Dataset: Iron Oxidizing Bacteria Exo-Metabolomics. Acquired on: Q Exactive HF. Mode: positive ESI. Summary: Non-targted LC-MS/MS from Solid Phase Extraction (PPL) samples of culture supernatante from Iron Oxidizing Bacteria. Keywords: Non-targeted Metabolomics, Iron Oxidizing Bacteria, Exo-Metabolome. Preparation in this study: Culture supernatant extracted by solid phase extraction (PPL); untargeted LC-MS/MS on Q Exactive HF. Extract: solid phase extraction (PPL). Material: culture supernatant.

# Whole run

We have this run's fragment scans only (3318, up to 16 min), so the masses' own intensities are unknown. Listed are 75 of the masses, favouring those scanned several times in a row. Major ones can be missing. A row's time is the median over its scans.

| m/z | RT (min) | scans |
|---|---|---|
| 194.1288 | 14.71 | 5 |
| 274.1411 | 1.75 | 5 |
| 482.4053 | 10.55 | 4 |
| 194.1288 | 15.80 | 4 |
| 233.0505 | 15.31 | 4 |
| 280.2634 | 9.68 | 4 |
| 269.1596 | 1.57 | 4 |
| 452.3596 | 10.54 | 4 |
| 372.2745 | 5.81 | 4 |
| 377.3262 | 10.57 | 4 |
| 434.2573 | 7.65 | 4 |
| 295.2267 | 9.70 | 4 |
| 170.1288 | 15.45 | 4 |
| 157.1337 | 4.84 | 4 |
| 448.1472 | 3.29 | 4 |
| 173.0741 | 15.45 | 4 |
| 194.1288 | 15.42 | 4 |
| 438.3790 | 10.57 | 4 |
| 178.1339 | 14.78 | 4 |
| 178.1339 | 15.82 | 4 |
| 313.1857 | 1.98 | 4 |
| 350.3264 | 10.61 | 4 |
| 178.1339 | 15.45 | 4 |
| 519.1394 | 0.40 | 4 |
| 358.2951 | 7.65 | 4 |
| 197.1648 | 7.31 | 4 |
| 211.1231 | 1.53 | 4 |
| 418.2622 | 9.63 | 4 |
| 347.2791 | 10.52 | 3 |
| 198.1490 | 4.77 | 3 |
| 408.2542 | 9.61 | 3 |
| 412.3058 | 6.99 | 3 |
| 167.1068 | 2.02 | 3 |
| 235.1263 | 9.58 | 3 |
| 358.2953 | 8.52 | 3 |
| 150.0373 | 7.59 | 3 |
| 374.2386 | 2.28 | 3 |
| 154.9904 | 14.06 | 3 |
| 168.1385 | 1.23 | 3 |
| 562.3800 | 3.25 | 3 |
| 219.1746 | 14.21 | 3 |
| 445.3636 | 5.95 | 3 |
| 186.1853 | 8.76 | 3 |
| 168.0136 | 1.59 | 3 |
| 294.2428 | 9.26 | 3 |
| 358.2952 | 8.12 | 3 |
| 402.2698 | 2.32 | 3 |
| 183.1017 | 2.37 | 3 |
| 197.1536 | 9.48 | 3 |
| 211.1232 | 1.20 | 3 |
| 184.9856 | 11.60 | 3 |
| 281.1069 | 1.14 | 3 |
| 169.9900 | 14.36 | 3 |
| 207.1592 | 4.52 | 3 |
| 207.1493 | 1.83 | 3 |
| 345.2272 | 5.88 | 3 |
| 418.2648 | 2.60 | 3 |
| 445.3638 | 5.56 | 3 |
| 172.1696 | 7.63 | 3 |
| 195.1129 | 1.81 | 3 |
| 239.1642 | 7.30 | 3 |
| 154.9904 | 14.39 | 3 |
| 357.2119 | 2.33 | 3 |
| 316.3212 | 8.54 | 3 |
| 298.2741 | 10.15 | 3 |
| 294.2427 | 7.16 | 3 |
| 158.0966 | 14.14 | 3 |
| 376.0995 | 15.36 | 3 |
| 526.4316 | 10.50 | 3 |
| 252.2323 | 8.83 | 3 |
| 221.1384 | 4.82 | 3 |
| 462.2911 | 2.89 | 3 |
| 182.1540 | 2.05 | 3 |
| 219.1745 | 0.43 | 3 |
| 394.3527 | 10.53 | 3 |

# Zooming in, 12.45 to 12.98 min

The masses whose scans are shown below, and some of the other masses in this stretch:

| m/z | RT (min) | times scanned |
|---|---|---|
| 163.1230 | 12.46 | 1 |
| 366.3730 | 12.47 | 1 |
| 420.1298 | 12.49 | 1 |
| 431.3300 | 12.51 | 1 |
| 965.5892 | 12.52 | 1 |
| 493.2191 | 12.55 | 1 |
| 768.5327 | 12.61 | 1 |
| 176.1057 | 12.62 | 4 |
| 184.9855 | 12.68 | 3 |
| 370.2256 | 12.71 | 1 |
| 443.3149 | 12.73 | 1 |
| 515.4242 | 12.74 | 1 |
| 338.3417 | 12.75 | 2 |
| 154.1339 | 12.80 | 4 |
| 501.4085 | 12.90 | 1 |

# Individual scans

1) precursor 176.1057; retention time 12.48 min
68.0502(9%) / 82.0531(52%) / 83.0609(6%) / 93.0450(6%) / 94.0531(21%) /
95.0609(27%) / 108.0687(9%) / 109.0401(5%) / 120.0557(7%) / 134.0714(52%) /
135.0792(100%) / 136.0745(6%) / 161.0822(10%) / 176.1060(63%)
Small ions: 134.0714 C7H8N3+, 120.0557 C6H6N3+, 68.0502 C4H6N+.

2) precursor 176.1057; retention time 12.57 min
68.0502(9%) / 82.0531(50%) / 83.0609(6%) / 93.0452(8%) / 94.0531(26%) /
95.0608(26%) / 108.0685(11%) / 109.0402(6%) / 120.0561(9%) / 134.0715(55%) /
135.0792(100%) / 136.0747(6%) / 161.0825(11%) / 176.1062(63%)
Small ions: 161.0825 C8H9N4+, 134.0715 C7H8N3+, 120.0561 C6H6N3+, 68.0502 C4H6N+.

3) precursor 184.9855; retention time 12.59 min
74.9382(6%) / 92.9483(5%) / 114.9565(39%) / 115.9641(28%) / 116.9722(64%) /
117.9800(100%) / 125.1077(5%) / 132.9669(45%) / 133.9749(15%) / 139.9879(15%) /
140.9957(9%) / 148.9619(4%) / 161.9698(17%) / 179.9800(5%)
Likely inorganic or metal-containing ion.

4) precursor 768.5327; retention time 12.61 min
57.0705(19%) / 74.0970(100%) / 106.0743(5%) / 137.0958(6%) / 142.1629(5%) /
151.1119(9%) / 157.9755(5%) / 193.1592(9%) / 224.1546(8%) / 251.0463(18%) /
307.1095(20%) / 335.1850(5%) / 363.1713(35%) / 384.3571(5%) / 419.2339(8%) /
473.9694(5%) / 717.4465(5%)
Small ions: 151.1119 C10H15O+, 74.0970 C4H12N+, 57.0705 C4H9+.

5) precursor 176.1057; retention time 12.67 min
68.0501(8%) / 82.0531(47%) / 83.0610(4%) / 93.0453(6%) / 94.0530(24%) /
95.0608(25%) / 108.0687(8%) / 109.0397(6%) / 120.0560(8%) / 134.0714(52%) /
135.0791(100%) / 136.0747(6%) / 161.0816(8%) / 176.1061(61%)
Small ions: 161.0816 C7H13O4+, 134.0714 C7H8N3+, 120.0560 C6H6N3+, 68.0501 C4H6N+.

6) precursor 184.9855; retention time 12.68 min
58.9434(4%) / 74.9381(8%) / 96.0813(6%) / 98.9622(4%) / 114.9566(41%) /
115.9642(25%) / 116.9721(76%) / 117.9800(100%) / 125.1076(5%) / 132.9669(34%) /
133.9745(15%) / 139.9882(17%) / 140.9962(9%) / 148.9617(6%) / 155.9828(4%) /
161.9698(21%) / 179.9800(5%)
Likely inorganic or metal-containing ion.

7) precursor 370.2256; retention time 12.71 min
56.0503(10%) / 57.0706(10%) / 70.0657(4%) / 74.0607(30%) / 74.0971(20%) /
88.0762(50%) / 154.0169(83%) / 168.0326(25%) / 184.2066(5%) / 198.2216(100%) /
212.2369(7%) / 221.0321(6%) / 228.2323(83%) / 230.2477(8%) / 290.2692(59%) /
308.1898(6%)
Best ion formula, uncertain: C16H36NO6S+. Likely class: Organic sulfuric acids and derivatives.
Assigned peaks:
- 308.1898 C14H30NO4S+ (loss of C2H6O2)
- 290.2692 C16H36NO3+ (loss of SO3)
- 230.2477 C14H32NO+ (loss of C2H4O5S)
- 228.2323 C14H30NO+ (loss of C2H6O5S)
- 198.2216 C13H28N+ (loss of C3H8O6S)
- 184.2066 C12H26N+ (loss of C4H10O6S)
- 168.0326 C4H10NO4S+
- 154.0169 C3H8NO4S+
- 88.0762 C4H10NO+
- 74.0971 C4H12N+
- 74.0607 C3H8NO+
- 70.0657 C4H8N+
- 57.0706 C4H9+
- 56.0503 C3H6N+

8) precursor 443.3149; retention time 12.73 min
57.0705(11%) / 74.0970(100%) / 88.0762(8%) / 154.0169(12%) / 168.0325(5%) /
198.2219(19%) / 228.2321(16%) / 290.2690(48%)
Small ions: 88.0762 C4H10NO+, 74.0970 C4H12N+, 57.0705 C4H9+.

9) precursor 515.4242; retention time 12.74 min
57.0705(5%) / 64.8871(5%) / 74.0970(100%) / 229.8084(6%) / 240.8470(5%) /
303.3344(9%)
Small ions: 74.0970 C4H12N+, 57.0705 C4H9+. Candidate ion formulas, none certain: C29H59N2O3S+ 0.17.

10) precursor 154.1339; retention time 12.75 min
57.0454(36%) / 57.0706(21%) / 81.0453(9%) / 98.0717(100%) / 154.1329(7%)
C8H16N3+; most likely C8H15N3 as [M+H]+. No structure assigned.
Assigned peaks:
- 154.1329 precursor
- 98.0717 C4H8N3+ (loss of C4H8)
- 81.0453 C4H5N2+ (loss of C4H11N)
- 57.0706 C4H9+ (loss of C4H7N3)
- 57.0454 C2H5N2+ (loss of C6H11N)

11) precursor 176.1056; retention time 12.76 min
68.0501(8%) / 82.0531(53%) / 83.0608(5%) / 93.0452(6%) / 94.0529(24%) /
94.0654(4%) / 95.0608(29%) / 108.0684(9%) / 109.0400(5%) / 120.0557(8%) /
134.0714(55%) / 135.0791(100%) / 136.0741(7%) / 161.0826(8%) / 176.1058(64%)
Small ions: 161.0826 C8H9N4+, 134.0714 C7H8N3+, 120.0557 C6H6N3+, 68.0501 C4H6N+.

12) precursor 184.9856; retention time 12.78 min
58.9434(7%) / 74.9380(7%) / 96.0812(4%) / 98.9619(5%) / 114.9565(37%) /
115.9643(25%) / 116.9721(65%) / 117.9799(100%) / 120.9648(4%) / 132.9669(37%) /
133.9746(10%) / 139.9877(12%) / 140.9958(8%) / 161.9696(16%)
Likely inorganic or metal-containing ion.

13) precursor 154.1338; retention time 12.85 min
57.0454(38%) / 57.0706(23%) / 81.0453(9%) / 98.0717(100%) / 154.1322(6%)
C8H16N3+; most likely C8H15N3 as [M+H]+. No structure assigned.
Assigned peaks:
- 98.0717 C4H8N3+ (loss of C4H8)
- 81.0453 C4H5N2+ (loss of C4H11N)
- 57.0706 C4H9+ (loss of C4H7N3)
- 57.0454 C2H5N2+ (loss of C6H11N)

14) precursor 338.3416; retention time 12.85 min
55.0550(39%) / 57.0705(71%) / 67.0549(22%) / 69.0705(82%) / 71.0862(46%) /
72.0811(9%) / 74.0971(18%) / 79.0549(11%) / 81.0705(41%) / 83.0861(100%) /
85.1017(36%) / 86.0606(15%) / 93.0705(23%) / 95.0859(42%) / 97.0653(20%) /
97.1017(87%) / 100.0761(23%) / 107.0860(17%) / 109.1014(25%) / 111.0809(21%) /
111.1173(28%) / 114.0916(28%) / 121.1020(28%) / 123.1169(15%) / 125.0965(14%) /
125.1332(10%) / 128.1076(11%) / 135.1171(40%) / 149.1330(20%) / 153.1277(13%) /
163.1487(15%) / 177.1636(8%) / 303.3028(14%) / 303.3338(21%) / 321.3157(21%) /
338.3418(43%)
C22H44NO+; most likely C22H43NO as [M+H]+. No structure assigned. Likely class: Fatty Acyls.
Assigned peaks:
- 338.3418 precursor
- 321.3157 C22H41O+ (loss of NH3)
- 177.1636 C13H21+
- 163.1487 C12H19+
- 153.1277 C10H17O+ (loss of C12H27N)
- 149.1330 C11H17+
- 135.1171 C10H15+
- 128.1076 C7H14NO+
- 125.1332 C9H17+
- 125.0965 C8H13O+
- 123.1169 C9H15+
- 121.1020 C9H13+
- 114.0916 C6H12NO+
- 111.1173 C8H15+
- 111.0809 C7H11O+
- 109.1014 C8H13+
- 107.0860 C8H11+
- 100.0761 C5H10NO+
- 97.1017 C7H13+
- 97.0653 C6H9O+
- 95.0859 C7H11+
- 93.0705 C7H9+
- 86.0606 C4H8NO+
- 85.1017 C6H13+
- 83.0861 C6H11+
- 81.0705 C6H9+
- 79.0549 C6H7+
- 74.0971 C4H12N+
- 72.0811 C4H10N+
- 71.0862 C5H11+
- 69.0705 C5H9+
- 67.0549 C5H7+
- 57.0705 C4H9+
- 55.0550 C4H7+

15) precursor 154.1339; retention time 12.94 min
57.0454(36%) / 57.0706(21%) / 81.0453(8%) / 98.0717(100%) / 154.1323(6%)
C8H16N3+; most likely C8H15N3 as [M+H]+. No structure assigned.
Assigned peaks:
- 98.0717 C4H8N3+ (loss of C4H8)
- 81.0453 C4H5N2+ (loss of C4H11N)
- 57.0706 C4H9+ (loss of C4H7N3)
- 57.0454 C2H5N2+ (loss of C6H11N)

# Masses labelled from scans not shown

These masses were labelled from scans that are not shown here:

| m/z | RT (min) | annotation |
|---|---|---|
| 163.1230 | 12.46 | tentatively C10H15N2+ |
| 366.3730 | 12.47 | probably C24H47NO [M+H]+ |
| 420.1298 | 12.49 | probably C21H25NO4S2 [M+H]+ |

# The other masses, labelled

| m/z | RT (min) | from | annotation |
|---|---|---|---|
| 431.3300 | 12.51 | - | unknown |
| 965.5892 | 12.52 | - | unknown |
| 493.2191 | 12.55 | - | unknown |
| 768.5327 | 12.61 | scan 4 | unknown |
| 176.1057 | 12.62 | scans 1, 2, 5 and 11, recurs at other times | unknown (perhaps background, or a peak's tail) |
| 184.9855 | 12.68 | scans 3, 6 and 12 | probably an inorganic or metal-containing ion |
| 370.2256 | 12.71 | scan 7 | tentatively C16H36NO6S+ |
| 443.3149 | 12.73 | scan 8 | unknown |
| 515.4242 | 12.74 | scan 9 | unknown |
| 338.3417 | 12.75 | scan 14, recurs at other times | probably C22H43NO [M+H]+ (perhaps background, or a peak's tail) |
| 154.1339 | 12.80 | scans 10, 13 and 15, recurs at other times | probably C8H15N3 [M+H]+ (perhaps background, or a peak's tail) |
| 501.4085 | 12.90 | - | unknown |